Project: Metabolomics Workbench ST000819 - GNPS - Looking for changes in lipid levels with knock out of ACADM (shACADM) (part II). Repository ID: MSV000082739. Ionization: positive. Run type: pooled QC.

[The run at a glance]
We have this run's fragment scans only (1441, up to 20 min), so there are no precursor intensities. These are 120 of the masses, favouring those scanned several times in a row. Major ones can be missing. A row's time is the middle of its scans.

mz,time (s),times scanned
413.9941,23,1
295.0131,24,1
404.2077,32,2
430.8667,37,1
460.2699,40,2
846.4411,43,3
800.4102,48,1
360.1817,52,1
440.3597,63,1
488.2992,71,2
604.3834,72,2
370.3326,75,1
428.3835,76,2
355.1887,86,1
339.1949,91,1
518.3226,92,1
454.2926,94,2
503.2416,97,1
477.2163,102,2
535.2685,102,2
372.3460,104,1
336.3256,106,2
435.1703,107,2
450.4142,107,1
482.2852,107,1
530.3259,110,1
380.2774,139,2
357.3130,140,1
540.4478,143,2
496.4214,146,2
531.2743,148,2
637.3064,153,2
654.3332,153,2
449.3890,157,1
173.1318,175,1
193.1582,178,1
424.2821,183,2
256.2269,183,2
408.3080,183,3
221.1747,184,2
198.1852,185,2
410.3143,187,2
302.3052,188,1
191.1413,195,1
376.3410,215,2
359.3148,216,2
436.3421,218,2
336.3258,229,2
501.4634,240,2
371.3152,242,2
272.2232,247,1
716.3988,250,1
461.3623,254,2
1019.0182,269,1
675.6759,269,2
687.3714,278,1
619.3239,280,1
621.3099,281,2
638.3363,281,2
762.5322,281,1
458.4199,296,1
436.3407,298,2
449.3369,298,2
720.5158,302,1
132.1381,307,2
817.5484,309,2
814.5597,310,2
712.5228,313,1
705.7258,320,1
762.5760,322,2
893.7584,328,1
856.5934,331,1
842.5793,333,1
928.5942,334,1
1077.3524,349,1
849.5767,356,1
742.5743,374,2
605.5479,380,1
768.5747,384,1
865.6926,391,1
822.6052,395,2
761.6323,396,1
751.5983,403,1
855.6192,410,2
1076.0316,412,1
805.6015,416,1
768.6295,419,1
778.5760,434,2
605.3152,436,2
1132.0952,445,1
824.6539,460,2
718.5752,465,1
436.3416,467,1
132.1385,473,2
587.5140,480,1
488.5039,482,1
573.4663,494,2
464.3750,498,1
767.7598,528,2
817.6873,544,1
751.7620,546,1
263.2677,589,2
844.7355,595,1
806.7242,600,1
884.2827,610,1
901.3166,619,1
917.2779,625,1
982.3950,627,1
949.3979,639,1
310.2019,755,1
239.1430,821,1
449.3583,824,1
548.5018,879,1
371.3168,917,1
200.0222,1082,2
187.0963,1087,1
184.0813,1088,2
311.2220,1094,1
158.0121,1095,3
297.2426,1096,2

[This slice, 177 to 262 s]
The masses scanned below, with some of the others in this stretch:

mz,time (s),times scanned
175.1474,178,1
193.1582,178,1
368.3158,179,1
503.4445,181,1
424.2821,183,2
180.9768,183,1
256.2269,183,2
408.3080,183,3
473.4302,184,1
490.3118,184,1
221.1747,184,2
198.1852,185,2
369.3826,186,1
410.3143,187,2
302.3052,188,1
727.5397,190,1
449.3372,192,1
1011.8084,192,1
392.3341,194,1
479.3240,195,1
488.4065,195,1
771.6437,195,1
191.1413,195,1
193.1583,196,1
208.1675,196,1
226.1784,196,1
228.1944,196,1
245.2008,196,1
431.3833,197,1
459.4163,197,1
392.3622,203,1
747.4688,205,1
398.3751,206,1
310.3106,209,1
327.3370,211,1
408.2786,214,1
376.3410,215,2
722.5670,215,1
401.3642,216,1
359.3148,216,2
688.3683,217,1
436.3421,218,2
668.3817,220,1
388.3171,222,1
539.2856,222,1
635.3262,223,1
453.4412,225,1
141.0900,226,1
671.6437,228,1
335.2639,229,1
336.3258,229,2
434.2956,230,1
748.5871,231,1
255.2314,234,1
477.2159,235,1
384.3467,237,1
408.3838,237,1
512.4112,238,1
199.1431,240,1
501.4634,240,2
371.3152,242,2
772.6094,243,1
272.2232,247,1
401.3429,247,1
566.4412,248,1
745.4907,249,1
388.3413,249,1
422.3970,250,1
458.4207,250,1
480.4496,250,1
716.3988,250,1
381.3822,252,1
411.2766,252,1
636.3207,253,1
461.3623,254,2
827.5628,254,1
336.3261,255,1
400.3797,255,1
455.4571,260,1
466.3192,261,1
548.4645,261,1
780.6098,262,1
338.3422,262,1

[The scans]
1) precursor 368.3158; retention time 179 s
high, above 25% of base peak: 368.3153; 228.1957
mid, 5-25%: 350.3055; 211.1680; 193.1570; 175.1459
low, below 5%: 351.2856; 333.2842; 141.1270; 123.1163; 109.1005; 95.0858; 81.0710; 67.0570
Composition C22H42NO3+; not identified further. Estimated probability 0.98.
Peak formulas, by exact mass: 368.3153 C22H42NO3+ precursor; 350.3055 C22H40NO2+ (H2O lost); 228.1957 C13H26NO2+; 211.1680 C13H23O2+; 141.1270 C9H17O+; 123.1163 C9H15+; 109.1005 C8H13+; 95.0858 C7H11+; 81.0710 C6H9+

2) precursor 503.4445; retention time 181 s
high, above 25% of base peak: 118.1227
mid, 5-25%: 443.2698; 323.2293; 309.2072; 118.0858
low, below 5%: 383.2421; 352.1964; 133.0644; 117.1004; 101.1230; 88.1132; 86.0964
By mass alone: 118.1227 C6H16NO+, 118.0858 C5H12NO2+. No formula scored well. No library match.

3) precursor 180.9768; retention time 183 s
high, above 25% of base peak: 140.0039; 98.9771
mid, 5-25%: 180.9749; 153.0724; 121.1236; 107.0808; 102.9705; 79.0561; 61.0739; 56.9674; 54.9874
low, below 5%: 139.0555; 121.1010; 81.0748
Likely inorganic or metal-containing ion. Estimated probability 0.80.

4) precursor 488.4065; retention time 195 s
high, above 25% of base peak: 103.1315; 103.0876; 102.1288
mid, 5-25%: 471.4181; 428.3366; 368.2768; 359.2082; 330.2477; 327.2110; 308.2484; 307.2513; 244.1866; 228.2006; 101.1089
By mass alone: 103.0876 C4H11N2O+, 102.1288 C6H16N+. No formula scored well. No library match.

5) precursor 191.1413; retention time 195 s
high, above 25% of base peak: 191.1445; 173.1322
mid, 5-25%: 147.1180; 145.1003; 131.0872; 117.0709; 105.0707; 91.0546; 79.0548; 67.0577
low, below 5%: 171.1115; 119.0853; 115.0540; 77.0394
Composition C13H19O+; not identified further. Estimated probability 1.00.
Peak formulas, by exact mass: 191.1445 C13H19O+ precursor; 173.1322 C13H17+ (H2O lost); 147.1180 C11H15+ (C2H4O lost); 145.1003 C11H13+ (C2H6O lost); 119.0853 C9H11+ (C4H8O lost); 117.0709 C9H9+ (C4H10O lost); 105.0707 C8H9+ (C5H10O lost); 91.0546 C7H7+; 79.0548 C6H7+; 77.0394 C6H5+

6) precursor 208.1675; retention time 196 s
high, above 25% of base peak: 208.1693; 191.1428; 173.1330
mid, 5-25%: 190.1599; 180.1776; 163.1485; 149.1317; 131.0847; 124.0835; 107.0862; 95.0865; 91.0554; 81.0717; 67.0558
Composition C13H22NO+; not identified further. Estimated probability 0.99.
Peak formulas, by exact mass: 208.1693 C13H22NO+ precursor; 191.1428 C13H19O+ (NH3 lost); 190.1599 C13H20N+ (H2O lost); 173.1330 C13H17+ (H2O + NH3 lost); 163.1485 C12H19+ (CH3NO lost); 149.1317 C11H17+ (C2H5NO lost); 131.0847 C10H11+; 107.0862 C8H11+; 95.0865 C7H11+; 91.0554 C7H7+

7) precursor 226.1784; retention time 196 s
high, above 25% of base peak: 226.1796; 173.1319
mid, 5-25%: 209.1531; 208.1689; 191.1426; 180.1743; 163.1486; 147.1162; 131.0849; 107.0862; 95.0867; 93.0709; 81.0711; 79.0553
Best ion formula, uncertain: C13H24NO2+. A better scan would help confirm this. Estimated probability 0.88.
Peak formulas, by exact mass: 226.1796 C13H24NO2+ precursor; 209.1531 C13H21O2+ (NH3 lost); 208.1689 C13H22NO+ (H2O lost); 191.1426 C13H19O+ (H2O + NH3 lost); 180.1743 C12H22N+ (CH2O2 lost); 173.1319 C13H17+ (2 H2O + NH3 lost); 163.1486 C12H19+ (CH5NO2 lost); 147.1162 C11H15+; 131.0849 C10H11+; 107.0862 C8H11+; 95.0867 C7H11+; 93.0709 C7H9+; 81.0711 C6H9+; 79.0553 C6H7+

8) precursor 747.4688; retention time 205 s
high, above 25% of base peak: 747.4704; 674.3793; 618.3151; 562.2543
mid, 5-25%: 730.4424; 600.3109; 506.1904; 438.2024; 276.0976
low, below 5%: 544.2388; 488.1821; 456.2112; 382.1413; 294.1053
Neutral losses: NH3 to 730.4424. Tentative formulas, best first: C43H63N4O7+, score 0.21. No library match.

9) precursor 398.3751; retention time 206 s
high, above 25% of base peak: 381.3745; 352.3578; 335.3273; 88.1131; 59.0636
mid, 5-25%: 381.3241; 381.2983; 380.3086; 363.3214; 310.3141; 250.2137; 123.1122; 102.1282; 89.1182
By mass alone: 102.1282 C6H16N+, 88.1131 C5H14N+. No formula scored well. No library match.

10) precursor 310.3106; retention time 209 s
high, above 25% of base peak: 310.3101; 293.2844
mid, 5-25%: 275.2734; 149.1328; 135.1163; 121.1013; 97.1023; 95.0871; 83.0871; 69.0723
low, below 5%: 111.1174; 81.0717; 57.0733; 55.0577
Composition C20H40NO+; not identified further. Estimated probability 0.99.
Peak formulas, by exact mass: 310.3101 C20H40NO+ precursor; 293.2844 C20H37O+ (NH3 lost); 275.2734 C20H35+ (H2O + NH3 lost); 149.1328 C11H17+; 135.1163 C10H15+; 121.1013 C9H13+; 111.1174 C8H15+; 97.1023 C7H13+

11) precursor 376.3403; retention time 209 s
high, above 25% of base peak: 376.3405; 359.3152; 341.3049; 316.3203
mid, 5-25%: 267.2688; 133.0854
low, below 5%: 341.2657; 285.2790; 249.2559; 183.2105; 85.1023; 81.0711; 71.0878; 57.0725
Composition C21H46NO4+; not identified further. Estimated probability 1.00. Class: Glycerolipids.
Peak formulas, by exact mass: 376.3405 C21H46NO4+ precursor; 359.3152 C21H43O4+ (NH3 lost); 341.3049 C21H41O3+ (H2O + NH3 lost); 316.3203 C19H42NO2+ (C2H4O2 lost); 285.2790 C18H37O2+ (C3H9NO2 lost); 267.2688 C18H35O+

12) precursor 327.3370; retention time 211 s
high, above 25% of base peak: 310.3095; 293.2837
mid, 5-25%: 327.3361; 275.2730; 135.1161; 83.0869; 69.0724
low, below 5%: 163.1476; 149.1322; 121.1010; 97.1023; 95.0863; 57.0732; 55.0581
Likely formula C20H42N2O ([M+H]+, ion C20H43N2O+). Estimated probability 0.87.
Peak formulas, by exact mass: 327.3361 C20H43N2O+ precursor; 310.3095 C20H40NO+ (NH3 lost); 149.1322 C11H17+; 135.1161 C10H15+; 121.1010 C9H13+; 97.1023 C7H13+

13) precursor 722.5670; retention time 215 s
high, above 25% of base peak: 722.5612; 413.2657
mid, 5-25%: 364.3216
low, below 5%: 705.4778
Tentative formulas, best first: C39H81NO8P+, score 0.43. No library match.

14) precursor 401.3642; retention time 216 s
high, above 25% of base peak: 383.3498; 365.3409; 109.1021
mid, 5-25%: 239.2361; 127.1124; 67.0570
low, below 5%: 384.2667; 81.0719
Likely formula C24H48O4 ([M+H]+, ion C24H49O4+). Estimated probability 1.00. Class: Fatty Acyls.
Peak formulas, by exact mass: 383.3498 C24H47O3+ (H2O lost); 365.3409 C24H45O2+ (2 H2O lost); 239.2361 C16H31O+; 127.1124 C8H15O+; 109.1021 C8H13+

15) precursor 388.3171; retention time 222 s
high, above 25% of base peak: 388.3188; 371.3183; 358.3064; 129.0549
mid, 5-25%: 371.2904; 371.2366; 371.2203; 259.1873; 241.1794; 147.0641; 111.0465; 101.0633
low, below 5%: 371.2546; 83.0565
Neutral losses: NH3 to 371.2904, CH2O to 358.3064. No formula scored well. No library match.

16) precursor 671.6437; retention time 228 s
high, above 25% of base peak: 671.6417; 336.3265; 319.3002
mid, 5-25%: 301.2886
Composition C44H83N2O2+; not identified further. Estimated probability 0.98.
Peak formulas, by exact mass: 671.6417 C44H83N2O2+ precursor; 336.3265 C22H42NO+; 319.3002 C22H39O+; 301.2886 C22H37+

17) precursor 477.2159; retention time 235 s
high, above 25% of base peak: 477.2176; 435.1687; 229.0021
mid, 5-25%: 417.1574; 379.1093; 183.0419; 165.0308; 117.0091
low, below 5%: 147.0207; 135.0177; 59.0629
Best ion formula, uncertain: C22H39O7P2+. Estimated probability 0.74.
Peak formulas, by exact mass: 477.2176 C22H39O7P2+ precursor; 435.1687 C19H33O7P2+ (C3H6 lost); 417.1574 C19H31O6P2+ (C3H8O lost); 379.1093 C15H25O7P2+ (C7H14 lost); 229.0021 C5H11O6P2+; 165.0308 C5H10O4P+; 147.0207 C5H8O3P+

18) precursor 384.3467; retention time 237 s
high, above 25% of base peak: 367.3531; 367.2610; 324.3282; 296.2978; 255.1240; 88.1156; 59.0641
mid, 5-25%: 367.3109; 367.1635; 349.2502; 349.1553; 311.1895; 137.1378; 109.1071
Best ion formula, uncertain: C23H46NO3+.

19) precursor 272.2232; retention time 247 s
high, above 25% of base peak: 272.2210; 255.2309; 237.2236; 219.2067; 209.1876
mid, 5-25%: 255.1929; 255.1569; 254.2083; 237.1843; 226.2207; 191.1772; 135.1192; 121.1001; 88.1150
Best ion formula, uncertain: C15H30NO3+. Another ion of the same compound would help confirm this. Much of the strong signal is not assigned to this ion.

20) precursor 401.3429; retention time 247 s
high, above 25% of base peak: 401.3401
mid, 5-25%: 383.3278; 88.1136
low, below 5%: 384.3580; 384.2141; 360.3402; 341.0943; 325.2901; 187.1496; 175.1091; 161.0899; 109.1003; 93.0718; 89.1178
Composition C27H45O2+; not identified further.

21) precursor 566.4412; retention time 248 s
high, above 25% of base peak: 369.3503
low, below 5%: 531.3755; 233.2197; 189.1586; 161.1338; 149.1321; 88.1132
Tentatively cholesteryl galactoside, CC(C)CCCC(C)C1CCC2C3CC=C4CC(OC5OC(CO)C(O)C(O)C5O)CCC4(C)C3CCC12C or a related isomer (C33H56O6, [M+NH4]+). Estimated probability 0.64. Class: Steroids and steroid derivatives.
Peak formulas, by exact mass: 369.3503 C27H45+

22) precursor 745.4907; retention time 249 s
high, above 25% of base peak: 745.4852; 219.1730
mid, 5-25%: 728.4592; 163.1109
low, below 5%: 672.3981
[M+NH4]+ of C44H61N3O6; best candidate, uncertain: CC(C)(C)c1cc(Cn2c(=O)n(Cc3cc(C(C)(C)C)c(O)c(C(C)(C)C)c3)c(=O)n(Cc3cc(C(C)(C)C)c(O)c(C(C)(C)C)c3)c2=O)ccc1O. Estimated probability 0.67.
Ranked candidates for C44H61N3O6 [M+NH4]+: CC(C)(C)c1cc(Cn2c(=O)n(Cc3cc(C(C)(C)C)c(O)c(C(C)(C)C)c3)c(=O)n(Cc3cc(C(C)(C)C)c(O)c(C(C)(C)C)c3)c2=O)ccc1O (67%); not listed (33%)
Peak formulas, by exact mass: 745.4852 C44H65N4O6+ precursor; 728.4592 C44H62N3O6+ (NH3 lost); 163.1109 C11H15O+

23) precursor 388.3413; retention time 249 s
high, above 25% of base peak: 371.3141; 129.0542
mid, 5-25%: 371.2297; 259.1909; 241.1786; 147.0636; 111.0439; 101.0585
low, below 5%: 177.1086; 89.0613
Likely Di(2-ethylhexyl) adipate, CCCCC(CC)COC(=O)CCCCC(=O)OCC(CC)CCCC (C22H42O4, [M+NH4]+). Estimated probability 0.85. Class: Fatty Acyls.
Ranked candidates for C22H42O4 [M+NH4]+: Di(2-ethylhexyl) adipate, CCCCC(CC)COC(=O)CCCCC(=O)OCC(CC)CCCC (85%); Dioctyl adipate, CCCCCCCCOC(=O)CCCCC(=O)OCCCCCCCC (7%); not listed (8%)
Peak formulas, by exact mass: 371.3141 C22H43O4+ (NH3 lost); 259.1909 C14H27O4+ (*OC(=O)CCCCC(=O)OCC(CC)CCCC); 129.0542 C6H9O3+; 111.0439 C6H7O2+

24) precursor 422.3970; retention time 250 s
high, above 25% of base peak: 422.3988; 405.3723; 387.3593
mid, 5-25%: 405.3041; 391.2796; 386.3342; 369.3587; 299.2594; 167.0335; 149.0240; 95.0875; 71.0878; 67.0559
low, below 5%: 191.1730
Neutral losses: NH3 to 405.3723, H2O + NH3 to 387.3593. Tentative formulas, best first: C27H52NO2+, score 0.66. If C27H52NO2+: peaks explained: 405.3723 C27H49O2+, 387.3593 C27H47O+. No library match.

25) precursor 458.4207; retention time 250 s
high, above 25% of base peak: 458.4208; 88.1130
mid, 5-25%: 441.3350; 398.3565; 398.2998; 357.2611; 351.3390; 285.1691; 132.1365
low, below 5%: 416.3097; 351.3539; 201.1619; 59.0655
By mass alone: 88.1130 C5H14N+. Tentative formulas, best first: C27H56NO4+, score 0.12. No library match.

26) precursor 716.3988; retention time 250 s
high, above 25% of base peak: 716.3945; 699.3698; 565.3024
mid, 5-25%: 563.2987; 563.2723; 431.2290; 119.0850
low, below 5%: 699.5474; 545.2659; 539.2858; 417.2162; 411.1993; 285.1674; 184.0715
Neutral losses: NH3 to 699.3698. Tentative formulas, best first: C31H62N3O13S+, score 0.10. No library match.

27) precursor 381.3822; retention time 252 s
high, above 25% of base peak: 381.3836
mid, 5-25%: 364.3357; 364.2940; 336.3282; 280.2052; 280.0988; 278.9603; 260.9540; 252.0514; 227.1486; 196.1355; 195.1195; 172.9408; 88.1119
By mass alone: 88.1119 C5H14N+. No formula scored well. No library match.

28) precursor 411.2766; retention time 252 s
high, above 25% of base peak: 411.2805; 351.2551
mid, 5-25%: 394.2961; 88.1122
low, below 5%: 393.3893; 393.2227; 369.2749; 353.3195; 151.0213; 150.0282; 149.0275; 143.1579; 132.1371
Neutral losses: C2H4O2 to 351.2551. By mass alone: 88.1122 C5H14N+. No formula scored well. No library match.

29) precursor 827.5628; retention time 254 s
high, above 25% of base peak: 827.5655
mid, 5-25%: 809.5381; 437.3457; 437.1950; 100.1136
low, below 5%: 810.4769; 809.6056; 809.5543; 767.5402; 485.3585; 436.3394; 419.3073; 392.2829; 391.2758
Neutral losses: H2O to 809.5543, C2H4O2 to 767.5402. No formula scored well. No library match.

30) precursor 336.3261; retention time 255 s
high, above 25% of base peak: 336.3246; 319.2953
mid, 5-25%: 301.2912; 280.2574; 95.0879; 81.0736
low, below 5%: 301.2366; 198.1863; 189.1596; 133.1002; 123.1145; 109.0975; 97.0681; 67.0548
Composition C22H42NO+; not identified further. A better scan would help confirm this.

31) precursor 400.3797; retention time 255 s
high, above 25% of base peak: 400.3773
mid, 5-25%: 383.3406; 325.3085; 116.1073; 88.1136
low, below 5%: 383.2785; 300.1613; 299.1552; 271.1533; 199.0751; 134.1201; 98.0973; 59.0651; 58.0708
Likely formula C24H49NO3 ([M+H]+, ion C24H50NO3+).

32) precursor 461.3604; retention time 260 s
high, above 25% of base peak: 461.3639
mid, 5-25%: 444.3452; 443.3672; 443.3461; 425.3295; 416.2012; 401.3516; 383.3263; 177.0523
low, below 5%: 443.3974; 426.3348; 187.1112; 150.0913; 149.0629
Composition C29H49O4+; not identified further. A better scan would help confirm this.

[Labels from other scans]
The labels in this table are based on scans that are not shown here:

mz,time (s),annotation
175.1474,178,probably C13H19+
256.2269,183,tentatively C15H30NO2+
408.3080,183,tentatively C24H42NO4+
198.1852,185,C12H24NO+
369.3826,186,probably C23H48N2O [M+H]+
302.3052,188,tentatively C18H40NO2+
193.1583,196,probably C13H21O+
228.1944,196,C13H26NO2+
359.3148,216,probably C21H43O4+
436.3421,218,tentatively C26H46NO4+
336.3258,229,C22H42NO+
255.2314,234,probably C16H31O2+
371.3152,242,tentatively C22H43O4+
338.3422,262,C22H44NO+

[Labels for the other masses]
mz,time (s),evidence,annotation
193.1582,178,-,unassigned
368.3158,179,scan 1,C22H42NO3+
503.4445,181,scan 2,unassigned
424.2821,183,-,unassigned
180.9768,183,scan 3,probably an inorganic or metal-containing ion
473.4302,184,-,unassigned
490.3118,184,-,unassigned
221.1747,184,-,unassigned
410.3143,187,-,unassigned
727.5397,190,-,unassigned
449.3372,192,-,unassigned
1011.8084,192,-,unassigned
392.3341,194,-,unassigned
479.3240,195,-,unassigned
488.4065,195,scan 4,unassigned
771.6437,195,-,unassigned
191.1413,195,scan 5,C13H19O+
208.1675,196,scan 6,C13H22NO+
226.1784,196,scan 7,tentatively C13H24NO2+
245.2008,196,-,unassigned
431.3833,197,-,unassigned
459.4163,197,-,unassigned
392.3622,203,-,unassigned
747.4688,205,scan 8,unassigned
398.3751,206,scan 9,unassigned
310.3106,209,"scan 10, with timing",probably [M+H-NH3]+ of the molecule that gives 327.3370 (C20H42N2O)
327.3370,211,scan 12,probably C20H42N2O [M+H]+
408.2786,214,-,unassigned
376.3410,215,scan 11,C21H46NO4+
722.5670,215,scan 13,unassigned
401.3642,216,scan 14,probably C24H48O4 [M+H]+
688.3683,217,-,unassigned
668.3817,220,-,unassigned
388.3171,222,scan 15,unassigned
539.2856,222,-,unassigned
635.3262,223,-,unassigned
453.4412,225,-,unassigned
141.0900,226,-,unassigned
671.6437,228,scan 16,C44H83N2O2+
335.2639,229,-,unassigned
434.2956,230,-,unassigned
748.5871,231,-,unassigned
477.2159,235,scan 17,tentatively C22H39O7P2+
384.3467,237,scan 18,tentatively C23H46NO3+
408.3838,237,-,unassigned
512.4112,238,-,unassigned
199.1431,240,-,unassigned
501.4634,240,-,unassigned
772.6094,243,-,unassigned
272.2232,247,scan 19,tentatively C15H30NO3+ (the spectrum may be mixed)
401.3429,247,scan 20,probably C27H45O2+
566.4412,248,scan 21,"tentatively cholesteryl galactoside or an isomer, C33H56O6 [M+NH4]+"
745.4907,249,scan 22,"tentatively CC(C)(C)c1cc(Cn2c(=O)n(Cc3cc(C(C)(C)C)c(O)c(C(C)(C)C)c3)c(=O)n(Cc3cc(C(C)(C)C)c(O)c(C(C)(C)C)c3)c2=O)ccc1O, C44H61N3O6 [M+NH4]+, usually a lab contaminant"
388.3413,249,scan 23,"likely Di(2-ethylhexyl) adipate, C22H42O4 [M+NH4]+, usually a lab contaminant"
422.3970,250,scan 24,unassigned
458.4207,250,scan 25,unassigned
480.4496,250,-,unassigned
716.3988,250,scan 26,unassigned
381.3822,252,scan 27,unassigned
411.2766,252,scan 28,unassigned
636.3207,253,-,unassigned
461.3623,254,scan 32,probably C29H49O4+
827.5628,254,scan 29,unassigned
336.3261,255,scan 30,probably C22H42NO+
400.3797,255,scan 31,probably C24H49NO3 [M+H]+
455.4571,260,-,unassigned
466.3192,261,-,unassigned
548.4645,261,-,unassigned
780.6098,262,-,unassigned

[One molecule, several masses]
- At 211 s, 2 masses probably come from one molecule, C20H42N2O: 327.3370 [M+H]+ and 310.3106 [M+H-NH3]+.